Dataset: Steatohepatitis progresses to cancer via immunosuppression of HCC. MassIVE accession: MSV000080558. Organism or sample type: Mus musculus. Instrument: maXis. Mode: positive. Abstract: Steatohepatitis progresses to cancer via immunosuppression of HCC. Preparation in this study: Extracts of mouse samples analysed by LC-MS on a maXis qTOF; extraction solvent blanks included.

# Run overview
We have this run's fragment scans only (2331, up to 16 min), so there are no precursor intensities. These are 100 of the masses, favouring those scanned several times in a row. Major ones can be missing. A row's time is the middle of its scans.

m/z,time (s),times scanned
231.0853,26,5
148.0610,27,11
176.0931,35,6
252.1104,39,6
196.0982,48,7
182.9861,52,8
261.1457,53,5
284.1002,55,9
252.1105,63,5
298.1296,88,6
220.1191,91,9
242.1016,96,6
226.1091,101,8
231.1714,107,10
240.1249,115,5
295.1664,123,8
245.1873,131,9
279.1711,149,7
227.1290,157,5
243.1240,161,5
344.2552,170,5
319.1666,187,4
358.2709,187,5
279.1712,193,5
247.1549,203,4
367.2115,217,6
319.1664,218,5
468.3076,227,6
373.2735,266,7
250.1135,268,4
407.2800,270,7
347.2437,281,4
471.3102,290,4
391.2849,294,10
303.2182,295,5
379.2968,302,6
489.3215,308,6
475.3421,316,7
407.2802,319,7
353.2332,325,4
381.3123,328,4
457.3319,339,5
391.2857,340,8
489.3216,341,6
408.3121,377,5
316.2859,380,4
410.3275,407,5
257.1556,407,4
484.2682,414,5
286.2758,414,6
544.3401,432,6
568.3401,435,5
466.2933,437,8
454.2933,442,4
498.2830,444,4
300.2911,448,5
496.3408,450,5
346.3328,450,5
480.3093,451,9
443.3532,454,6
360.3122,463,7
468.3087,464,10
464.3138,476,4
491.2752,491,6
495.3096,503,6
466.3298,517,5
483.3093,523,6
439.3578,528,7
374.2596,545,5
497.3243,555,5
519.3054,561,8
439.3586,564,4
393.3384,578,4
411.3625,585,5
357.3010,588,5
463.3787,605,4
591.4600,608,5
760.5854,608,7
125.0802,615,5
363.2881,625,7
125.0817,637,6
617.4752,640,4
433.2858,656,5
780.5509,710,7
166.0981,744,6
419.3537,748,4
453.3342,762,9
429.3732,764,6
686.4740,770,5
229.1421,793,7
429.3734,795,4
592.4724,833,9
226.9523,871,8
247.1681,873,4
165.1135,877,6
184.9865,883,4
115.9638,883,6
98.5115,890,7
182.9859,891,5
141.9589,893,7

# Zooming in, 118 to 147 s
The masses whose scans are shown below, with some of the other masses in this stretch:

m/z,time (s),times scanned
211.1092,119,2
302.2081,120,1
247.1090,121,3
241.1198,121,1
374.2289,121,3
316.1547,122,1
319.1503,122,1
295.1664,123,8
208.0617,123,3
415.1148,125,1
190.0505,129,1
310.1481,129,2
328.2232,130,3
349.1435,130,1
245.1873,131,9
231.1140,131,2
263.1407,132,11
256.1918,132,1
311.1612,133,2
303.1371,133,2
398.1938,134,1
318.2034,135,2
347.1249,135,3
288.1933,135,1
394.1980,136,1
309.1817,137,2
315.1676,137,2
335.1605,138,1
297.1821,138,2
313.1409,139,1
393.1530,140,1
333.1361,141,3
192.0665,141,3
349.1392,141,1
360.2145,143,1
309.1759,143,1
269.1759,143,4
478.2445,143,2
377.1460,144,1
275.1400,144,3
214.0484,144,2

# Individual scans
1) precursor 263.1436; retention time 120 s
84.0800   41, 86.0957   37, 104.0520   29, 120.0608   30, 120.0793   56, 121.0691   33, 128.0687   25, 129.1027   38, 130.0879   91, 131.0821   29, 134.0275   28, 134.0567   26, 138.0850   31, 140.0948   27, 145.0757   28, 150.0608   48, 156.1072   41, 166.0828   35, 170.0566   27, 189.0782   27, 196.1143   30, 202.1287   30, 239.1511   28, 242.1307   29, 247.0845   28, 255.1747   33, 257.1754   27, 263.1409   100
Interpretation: The ion is C11H23N2O3S+. A better scan would help confirm this.

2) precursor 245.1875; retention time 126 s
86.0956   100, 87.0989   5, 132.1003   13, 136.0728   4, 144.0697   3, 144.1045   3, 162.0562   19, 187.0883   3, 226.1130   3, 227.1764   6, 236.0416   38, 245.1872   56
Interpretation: Likely formula C12H24N2O3 ([M+H]+, ion C12H25N2O3+). (p = 0.86). Class: Carboxylic acids and derivatives.
Candidates for C12H24N2O3 [M+H]+, with the chance of each:
- 8% Leucylleucine, CC(C)CC(N)C(=O)NC(CC(C)C)C(=O)O
- 5% H-Leu-Ile-OH, CCC(C)C(NC(=O)C(N)CC(C)C)C(=O)O
- 87% not listed
Annotated peaks:
- 86.0956 = C5H12N+
- 227.1764 = C12H23N2O2+ (loss of H2O)
- 245.1872 = C12H25N2O3+ precursor

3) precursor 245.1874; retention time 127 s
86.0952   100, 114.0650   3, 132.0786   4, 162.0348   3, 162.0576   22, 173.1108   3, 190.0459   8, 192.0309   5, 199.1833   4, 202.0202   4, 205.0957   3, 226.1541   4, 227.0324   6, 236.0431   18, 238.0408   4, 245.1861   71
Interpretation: Likely formula C12H24N2O3 ([M+H]+, ion C12H25N2O3+). (p = 0.82). Class: Carboxylic acids and derivatives.
Annotated peaks:
- 86.0952 = C5H12N+
- 245.1861 = C12H25N2O3+ precursor

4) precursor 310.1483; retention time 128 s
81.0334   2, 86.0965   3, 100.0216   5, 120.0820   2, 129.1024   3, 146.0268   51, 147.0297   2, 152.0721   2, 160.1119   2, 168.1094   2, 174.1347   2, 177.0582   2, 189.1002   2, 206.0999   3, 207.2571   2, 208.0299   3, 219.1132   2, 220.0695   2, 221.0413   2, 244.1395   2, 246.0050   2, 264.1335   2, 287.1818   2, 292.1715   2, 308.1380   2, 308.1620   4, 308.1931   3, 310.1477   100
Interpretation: Likely formula C16H23NO3S ([M+H]+, ion C16H24NO3S+). A better scan would help confirm this. (p = 0.70).
Annotated peaks:
- 86.0965 = C5H12N+
- 100.0216 = C4H6NS+
- 120.0820 = C8H10N+
- 146.0268 = C5H8NO2S+
- 152.0721 = C8H10NO2+
- 160.1119 = C11H14N+
- 177.0582 = C7H13O3S+
- 206.0999 = C12H16NS+
- 310.1477 = C16H24NO3S+ precursor

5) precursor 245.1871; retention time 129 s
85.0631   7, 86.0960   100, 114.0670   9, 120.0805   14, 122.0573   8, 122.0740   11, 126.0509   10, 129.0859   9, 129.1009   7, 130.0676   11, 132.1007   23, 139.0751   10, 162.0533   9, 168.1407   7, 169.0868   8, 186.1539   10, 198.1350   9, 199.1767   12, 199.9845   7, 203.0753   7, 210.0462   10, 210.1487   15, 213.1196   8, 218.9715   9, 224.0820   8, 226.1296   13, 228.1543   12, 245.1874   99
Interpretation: Likely formula C12H24N2O3 ([M+H]+, ion C12H25N2O3+). (p = 0.86). Class: Carboxylic acids and derivatives.
Candidates for C12H24N2O3 [M+H]+, with the chance of each:
- 10% Leucylleucine, CC(C)CC(N)C(=O)NC(CC(C)C)C(=O)O
- 5% H-Leu-Ile-OH, CCC(C)C(NC(=O)C(N)CC(C)C)C(=O)O
- 85% not listed
Annotated peaks:
- 86.0960 = C5H12N+
- 120.0805 = C8H10N+
- 129.1009 = C6H13N2O+
- 132.1007 = C6H14NO2+
- 210.1487 = C12H20NO2+ (loss of H2O + NH3)
- 245.1874 = C12H25N2O3+ precursor

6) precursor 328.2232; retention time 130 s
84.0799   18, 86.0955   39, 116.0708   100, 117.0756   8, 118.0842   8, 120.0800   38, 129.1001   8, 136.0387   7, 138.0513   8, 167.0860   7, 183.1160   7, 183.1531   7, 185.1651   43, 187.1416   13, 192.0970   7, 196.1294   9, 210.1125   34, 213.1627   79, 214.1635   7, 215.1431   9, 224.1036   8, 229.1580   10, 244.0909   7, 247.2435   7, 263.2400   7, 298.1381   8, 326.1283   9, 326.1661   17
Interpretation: Likely formula C16H29N3O4 ([M+H]+, ion C16H30N3O4+). (p = 0.81). Class: Carboxylic acids and derivatives.
Candidates for C16H29N3O4 [M+H]+, with the chance of each:
- 15% Leu-Val-Pro, CC(C)CC(N)C(=O)NC(C(=O)N1CCCC1C(=O)O)C(C)C
- 13% Ile-Val-Pro, CCC(C)C(N)C(=O)NC(C(=O)N1CCCC1C(=O)O)C(C)C
- 11% Val-Leu-Pro, CC(C)CC(NC(=O)C(N)C(C)C)C(=O)N1CCCC1C(=O)O
- 8% Val-Ile-Pro, CCC(C)C(NC(=O)C(N)C(C)C)C(=O)N1CCCC1C(=O)O
- 53% not listed
Annotated peaks:
- 84.0799 = C5H10N+
- 86.0955 = C5H12N+
- 116.0708 = C5H10NO2+
- 120.0800 = C8H10N+
- 136.0387 = C7H6NO2+
- 167.0860 = C13H11+
- 183.1160 = C14H15+
- 185.1651 = C10H21N2O+
- 192.0970 = C6H14N3O4+
- 196.1294 = C6H18N3O4+
- 210.1125 = C11H16NO3+
- 215.1431 = C15H19O+

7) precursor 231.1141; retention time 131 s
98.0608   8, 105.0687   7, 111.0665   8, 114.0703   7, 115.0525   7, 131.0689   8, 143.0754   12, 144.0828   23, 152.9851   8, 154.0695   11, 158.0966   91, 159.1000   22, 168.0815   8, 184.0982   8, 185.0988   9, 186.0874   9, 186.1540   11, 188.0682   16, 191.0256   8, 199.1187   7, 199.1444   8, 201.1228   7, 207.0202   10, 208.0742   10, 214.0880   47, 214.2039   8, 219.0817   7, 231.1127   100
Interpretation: Tentatively Tetrahydroharman-3-carboxylic acid, CC1NC(C(=O)O)Cc2c1[nH]c1ccccc21 or a related isomer (C13H14N2O2, [M+H]+). (p = 0.58).
Candidates for C13H14N2O2 [M+H]+, with the chance of each:
- 43% Tetrahydroharman-3-carboxylic acid, CC1NC(C(=O)O)Cc2c1[nH]c1ccccc21
- 57% not listed
Annotated peaks:
- 98.0608 = C5H8NO+
- 105.0687 = C8H9+
- 144.0828 = C10H10N+ (loss of C3H5NO2)
- 158.0966 = C11H12N+ (loss of C2H3NO2)
- 168.0815 = C12H10N+ (loss of CH5NO2)
- 214.0880 = C13H12NO2+ (loss of NH3)
- 231.1127 = C13H15N2O2+ precursor

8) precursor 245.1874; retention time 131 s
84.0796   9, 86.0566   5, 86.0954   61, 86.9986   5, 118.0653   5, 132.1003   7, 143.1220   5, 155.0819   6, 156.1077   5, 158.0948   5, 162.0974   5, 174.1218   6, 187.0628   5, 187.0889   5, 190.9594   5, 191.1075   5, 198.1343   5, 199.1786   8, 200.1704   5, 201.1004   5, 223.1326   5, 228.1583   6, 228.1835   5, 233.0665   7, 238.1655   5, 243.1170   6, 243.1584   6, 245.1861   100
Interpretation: Tentative composition C12H25N2O3+. (p = 0.86). Class: Carboxylic acids and derivatives.
Candidates for C12H24N2O3 [M+H]+, with the chance of each:
- 10% Leucylleucine, CC(C)CC(N)C(=O)NC(CC(C)C)C(=O)O
- 7% H-Leu-Ile-OH, CCC(C)C(NC(=O)C(N)CC(C)C)C(=O)O
- 83% not listed
Annotated peaks:
- 84.0796 = C5H10N+
- 86.0954 = C5H12N+
- 118.0653 = C8H8N+
- 228.1583 = C12H22NO3+ (loss of NH3)
- 245.1861 = C12H25N2O3+ precursor

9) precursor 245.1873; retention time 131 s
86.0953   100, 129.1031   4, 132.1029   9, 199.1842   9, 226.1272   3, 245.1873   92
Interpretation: Likely formula C12H24N2O3 ([M+H]+, ion C12H25N2O3+). (p = 0.84). Class: Carboxylic acids and derivatives. A better scan would help confirm this.
Candidates for C12H24N2O3 [M+H]+, with the chance of each:
- 15% Leucylleucine, CC(C)CC(N)C(=O)NC(CC(C)C)C(=O)O
- 5% H-Leu-Ile-OH, CCC(C)C(NC(=O)C(N)CC(C)C)C(=O)O
- 80% not listed
Annotated peaks:
- 86.0953 = C5H12N+
- 129.1031 = C6H13N2O+
- 132.1029 = C6H14NO2+
- 245.1873 = C12H25N2O3+ precursor

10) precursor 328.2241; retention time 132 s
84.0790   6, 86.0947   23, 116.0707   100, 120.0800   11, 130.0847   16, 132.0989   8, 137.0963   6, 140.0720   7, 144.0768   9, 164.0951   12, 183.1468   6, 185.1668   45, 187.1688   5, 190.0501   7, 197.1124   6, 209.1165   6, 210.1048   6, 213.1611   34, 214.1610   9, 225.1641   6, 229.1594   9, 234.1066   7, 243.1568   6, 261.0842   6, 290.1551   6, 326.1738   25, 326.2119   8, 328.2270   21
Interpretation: Likely formula C16H29N3O4 ([M+H]+, ion C16H30N3O4+). (p = 0.79). Class: Carboxylic acids and derivatives.
Candidates for C16H29N3O4 [M+H]+, with the chance of each:
- 19% Ile-Val-Pro, CCC(C)C(N)C(=O)NC(C(=O)N1CCCC1C(=O)O)C(C)C
- 16% Leu-Val-Pro, CC(C)CC(N)C(=O)NC(C(=O)N1CCCC1C(=O)O)C(C)C
- 10% Val-Ile-Pro, CCC(C)C(NC(=O)C(N)C(C)C)C(=O)N1CCCC1C(=O)O
- 10% Val-Leu-Pro, CC(C)CC(NC(=O)C(N)C(C)C)C(=O)N1CCCC1C(=O)O
- 45% not listed
Annotated peaks:
- 116.0707 = C5H10NO2+
- 120.0800 = C8H10N+
- 130.0847 = C6H12NO2+
- 137.0963 = C9H13O+
- 140.0720 = C7H10NO2+
- 144.0768 = C5H10N3O2+
- 185.1668 = C10H21N2O+
- 209.1165 = C12H17O3+
- 213.1611 = C11H21N2O2+
- 214.1610 = C15H20N+
- 328.2270 = C16H30N3O4+ precursor

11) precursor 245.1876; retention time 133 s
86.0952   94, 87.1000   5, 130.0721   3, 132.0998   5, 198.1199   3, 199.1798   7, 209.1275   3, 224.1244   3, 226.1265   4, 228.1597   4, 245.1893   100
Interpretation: Tentatively Leucylleucine, CC(C)CC(N)C(=O)NC(CC(C)C)C(=O)O or a related isomer (C12H24N2O3, [M+H]+). (p = 0.51). Class: Carboxylic acids and derivatives. A better scan would help confirm this.
Candidates for C12H24N2O3 [M+H]+, with the chance of each:
- 23% Leucylleucine, CC(C)CC(N)C(=O)NC(CC(C)C)C(=O)O
- 10% H-Leu-Ile-OH, CCC(C)C(NC(=O)C(N)CC(C)C)C(=O)O
- 3% H-Ile-Leu-OH, CCC(C)C(N)C(=O)NC(CC(C)C)C(=O)O
- 64% not listed
Annotated peaks:
- 86.0952 = C5H12N+
- 199.1798 = C11H23N2O+ (loss of CH2O2)
- 228.1597 = C12H22NO3+ (loss of NH3)
- 245.1893 = C12H25N2O3+ precursor

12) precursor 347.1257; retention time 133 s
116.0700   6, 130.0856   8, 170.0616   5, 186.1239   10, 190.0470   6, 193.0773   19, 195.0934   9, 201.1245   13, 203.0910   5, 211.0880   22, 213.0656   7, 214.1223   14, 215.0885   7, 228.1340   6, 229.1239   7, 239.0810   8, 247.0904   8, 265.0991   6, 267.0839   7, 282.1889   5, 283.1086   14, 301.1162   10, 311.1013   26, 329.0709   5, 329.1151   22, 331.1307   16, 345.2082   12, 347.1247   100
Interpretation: Tentative composition C17H19N2O6+. (p = 0.86).
Candidates for C17H18N2O6 [M+H]+, with the chance of each:
- 49% Nifedipine, COC(=O)C1=C(C)NC(C)=C(C(=O)OC)C1c1ccccc1[N+](=O)[O-]
- 51% not listed
Annotated peaks:
- 116.0700 = C5H10NO2+
- 130.0856 = C6H12NO2+
- 170.0616 = C11H8NO+
- 193.0773 = C13H9N2+
- 195.0934 = C13H11N2+
- 203.0910 = C9H15O5+
- 211.0880 = C13H11N2O+
- 213.0656 = C12H9N2O2+
- 214.1223 = C14H16NO+
- 229.1239 = C15H17O2+
- 239.0810 = C14H11N2O2+
- 247.0904 = C9H15N2O6+
- 265.0991 = C16H13N2O2+
- 267.0839 = C13H15O6+ (loss of C4H4N2)
- 283.1086 = C16H15N2O3+ (loss of CH2O2 + H2O)
- 301.1162 = C16H17N2O4+ (loss of CH2O2)
- 311.1013 = C17H15N2O4+ (loss of 2 H2O)
- 329.1151 = C17H17N2O5+ (loss of H2O)
- 347.1247 = C17H19N2O6+ precursor

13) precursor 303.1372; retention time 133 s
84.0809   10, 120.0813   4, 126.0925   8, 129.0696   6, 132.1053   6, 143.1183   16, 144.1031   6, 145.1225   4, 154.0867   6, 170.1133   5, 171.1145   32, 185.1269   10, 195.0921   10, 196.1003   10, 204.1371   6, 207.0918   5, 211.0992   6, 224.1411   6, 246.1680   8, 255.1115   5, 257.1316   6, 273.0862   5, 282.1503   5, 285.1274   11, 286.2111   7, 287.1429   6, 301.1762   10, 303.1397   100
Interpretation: Losses from the precursor: H2O to 285.1274, CH2O2 to 257.1316. By mass alone: 84.0809 C5H10N+. Often a marker: 84.0809 (lysine or pipecolate immonium); isomers are possible. Tentative formulas, best first: C13H23N2O4S+ 0.45.

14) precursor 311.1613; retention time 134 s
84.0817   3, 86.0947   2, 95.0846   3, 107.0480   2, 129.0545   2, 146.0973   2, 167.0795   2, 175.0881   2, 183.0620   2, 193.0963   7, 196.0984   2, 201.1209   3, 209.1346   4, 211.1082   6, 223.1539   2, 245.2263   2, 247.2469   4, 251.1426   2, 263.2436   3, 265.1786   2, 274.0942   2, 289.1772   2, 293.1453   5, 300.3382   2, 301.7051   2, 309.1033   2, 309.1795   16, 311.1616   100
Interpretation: Losses from the precursor: C2H4O2 to 251.1426. By mass alone: 146.0973 C10H12N+, 84.0817 C5H10N+. Often a marker: 84.0817 (lysine or pipecolate immonium); isomers are possible.

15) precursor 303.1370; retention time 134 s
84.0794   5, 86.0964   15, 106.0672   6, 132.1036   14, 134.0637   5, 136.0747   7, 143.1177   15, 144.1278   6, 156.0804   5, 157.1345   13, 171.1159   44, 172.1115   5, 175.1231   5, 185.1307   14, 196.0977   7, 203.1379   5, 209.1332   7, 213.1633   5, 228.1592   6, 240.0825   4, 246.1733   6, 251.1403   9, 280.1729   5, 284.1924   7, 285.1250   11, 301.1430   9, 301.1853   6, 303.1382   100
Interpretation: Losses from the precursor: H2O to 285.1250. By mass alone: 132.1036 C6H14NO2+, 86.0964 C5H12N+, 84.0794 C5H10N+. Often a marker: 86.0964 (leucine or isoleucine immonium); isomers are possible. Tentative formulas, best first: C13H23N2O4S+ 0.21.

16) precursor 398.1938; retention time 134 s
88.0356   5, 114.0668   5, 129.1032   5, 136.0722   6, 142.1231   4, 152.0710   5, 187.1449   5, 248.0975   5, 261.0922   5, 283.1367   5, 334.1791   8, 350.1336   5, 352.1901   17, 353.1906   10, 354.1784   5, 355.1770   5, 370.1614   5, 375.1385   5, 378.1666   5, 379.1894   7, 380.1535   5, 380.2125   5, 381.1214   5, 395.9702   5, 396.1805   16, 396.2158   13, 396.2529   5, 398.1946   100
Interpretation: Losses from the precursor: C2H4 to 370.1614, CH2O2 to 352.1901, CH2O2 + H2O to 334.1791.

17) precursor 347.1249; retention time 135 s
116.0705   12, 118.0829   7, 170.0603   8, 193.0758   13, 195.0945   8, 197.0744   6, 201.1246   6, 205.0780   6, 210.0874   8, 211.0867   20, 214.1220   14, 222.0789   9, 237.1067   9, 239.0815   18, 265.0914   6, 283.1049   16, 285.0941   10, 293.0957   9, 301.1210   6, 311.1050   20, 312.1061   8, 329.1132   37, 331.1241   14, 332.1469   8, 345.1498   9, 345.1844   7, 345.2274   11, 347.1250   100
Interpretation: Likely formula C17H18N2O6 ([M+H]+, ion C17H19N2O6+). (p = 0.84).
Annotated peaks:
- 116.0705 = C5H10NO2+
- 170.0603 = C11H8NO+
- 193.0758 = C13H9N2+
- 205.0780 = C14H9N2+
- 211.0867 = C13H11N2O+
- 214.1220 = C14H16NO+
- 239.0815 = C14H11N2O2+
- 293.0957 = C17H13N2O3+ (loss of 3 H2O)
- 301.1210 = C16H17N2O4+ (loss of CH2O2)
- 311.1050 = C17H15N2O4+ (loss of 2 H2O)
- 329.1132 = C17H17N2O5+ (loss of H2O)
- 347.1250 = C17H19N2O6+ precursor

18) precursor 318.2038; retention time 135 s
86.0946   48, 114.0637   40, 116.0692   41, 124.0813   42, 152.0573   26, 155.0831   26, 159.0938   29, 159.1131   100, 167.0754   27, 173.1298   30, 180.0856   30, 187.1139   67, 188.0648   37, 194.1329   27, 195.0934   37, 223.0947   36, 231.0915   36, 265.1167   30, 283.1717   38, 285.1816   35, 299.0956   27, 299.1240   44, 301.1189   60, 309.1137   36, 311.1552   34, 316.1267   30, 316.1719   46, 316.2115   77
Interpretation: Tentative composition C14H28N3O5+. A better scan would help confirm this.

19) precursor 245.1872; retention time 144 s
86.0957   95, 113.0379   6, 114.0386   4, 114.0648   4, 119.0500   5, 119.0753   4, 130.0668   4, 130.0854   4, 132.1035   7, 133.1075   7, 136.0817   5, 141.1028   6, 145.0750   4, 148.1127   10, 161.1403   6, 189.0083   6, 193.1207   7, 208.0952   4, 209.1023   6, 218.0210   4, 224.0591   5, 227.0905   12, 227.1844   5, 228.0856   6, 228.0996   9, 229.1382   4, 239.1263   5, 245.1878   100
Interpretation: Tentative composition C12H25N2O3+. (p = 0.68). Class: Carboxylic acids and derivatives.
Candidates for C12H24N2O3 [M+H]+, with the chance of each:
- 9% Leucylleucine, CC(C)CC(N)C(=O)NC(CC(C)C)C(=O)O
- 3% H-Leu-Ile-OH, CCC(C)C(NC(=O)C(N)CC(C)C)C(=O)O
- 88% not listed
Annotated peaks:
- 86.0957 = C5H12N+
- 113.0379 = C9H5+
- 119.0500 = C8H7O+
- 130.0668 = C9H8N+
- 130.0854 = C6H12NO2+
- 132.1035 = C6H14NO2+
- 141.1028 = C7H13N2O+
- 148.1127 = C10H14N+
- 245.1878 = C12H25N2O3+ precursor

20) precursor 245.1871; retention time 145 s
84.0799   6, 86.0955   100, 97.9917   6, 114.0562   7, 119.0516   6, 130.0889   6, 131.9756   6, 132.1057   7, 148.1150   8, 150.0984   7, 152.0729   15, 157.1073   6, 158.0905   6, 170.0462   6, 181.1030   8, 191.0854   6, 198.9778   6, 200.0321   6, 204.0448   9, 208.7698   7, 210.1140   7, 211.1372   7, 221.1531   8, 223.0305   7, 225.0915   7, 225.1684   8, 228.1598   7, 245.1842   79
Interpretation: Tentative composition C12H25N2O3+. (p = 0.86). Class: Carboxylic acids and derivatives.
Candidates for C12H24N2O3 [M+H]+, with the chance of each:
- 10% Leucylleucine, CC(C)CC(N)C(=O)NC(CC(C)C)C(=O)O
- 5% H-Leu-Ile-OH, CCC(C)C(NC(=O)C(N)CC(C)C)C(=O)O
- 85% not listed
Annotated peaks:
- 84.0799 = C5H10N+
- 86.0955 = C5H12N+
- 114.0562 = C5H8NO2+
- 228.1598 = C12H22NO3+ (loss of NH3)
- 245.1842 = C12H25N2O3+ precursor

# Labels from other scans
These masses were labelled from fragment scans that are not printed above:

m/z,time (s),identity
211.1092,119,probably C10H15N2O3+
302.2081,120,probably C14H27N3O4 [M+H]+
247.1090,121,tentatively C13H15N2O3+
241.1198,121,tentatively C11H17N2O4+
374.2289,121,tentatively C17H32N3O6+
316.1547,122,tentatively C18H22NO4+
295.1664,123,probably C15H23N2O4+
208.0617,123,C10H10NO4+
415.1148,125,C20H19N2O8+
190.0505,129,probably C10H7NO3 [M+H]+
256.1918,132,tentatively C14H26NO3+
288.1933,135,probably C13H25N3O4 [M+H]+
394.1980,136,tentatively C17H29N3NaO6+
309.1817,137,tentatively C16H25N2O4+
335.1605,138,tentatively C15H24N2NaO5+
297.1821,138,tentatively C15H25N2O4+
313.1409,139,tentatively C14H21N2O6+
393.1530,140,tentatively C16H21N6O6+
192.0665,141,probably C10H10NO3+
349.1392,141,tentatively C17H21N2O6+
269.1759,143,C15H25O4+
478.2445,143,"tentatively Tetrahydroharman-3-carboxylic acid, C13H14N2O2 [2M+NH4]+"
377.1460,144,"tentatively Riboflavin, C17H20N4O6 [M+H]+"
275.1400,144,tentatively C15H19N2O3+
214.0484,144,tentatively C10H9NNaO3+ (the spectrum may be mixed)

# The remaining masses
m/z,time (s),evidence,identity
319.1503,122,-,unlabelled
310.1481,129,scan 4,probably C16H23NO3S [M+H]+
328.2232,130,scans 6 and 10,probably C16H29N3O4 [M+H]+
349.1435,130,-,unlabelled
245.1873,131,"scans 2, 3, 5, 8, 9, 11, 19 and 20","tentatively Leucylleucine or an isomer, C12H24N2O3 [M+H]+"
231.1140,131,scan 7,"tentatively Tetrahydroharman-3-carboxylic acid or an isomer, C13H14N2O2 [M+H]+"
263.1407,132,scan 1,probably C11H23N2O3S+
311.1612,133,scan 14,unlabelled
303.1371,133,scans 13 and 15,unlabelled
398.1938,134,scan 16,unlabelled
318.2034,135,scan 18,tentatively C14H28N3O5+
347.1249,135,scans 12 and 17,probably C17H18N2O6 [M+H]+
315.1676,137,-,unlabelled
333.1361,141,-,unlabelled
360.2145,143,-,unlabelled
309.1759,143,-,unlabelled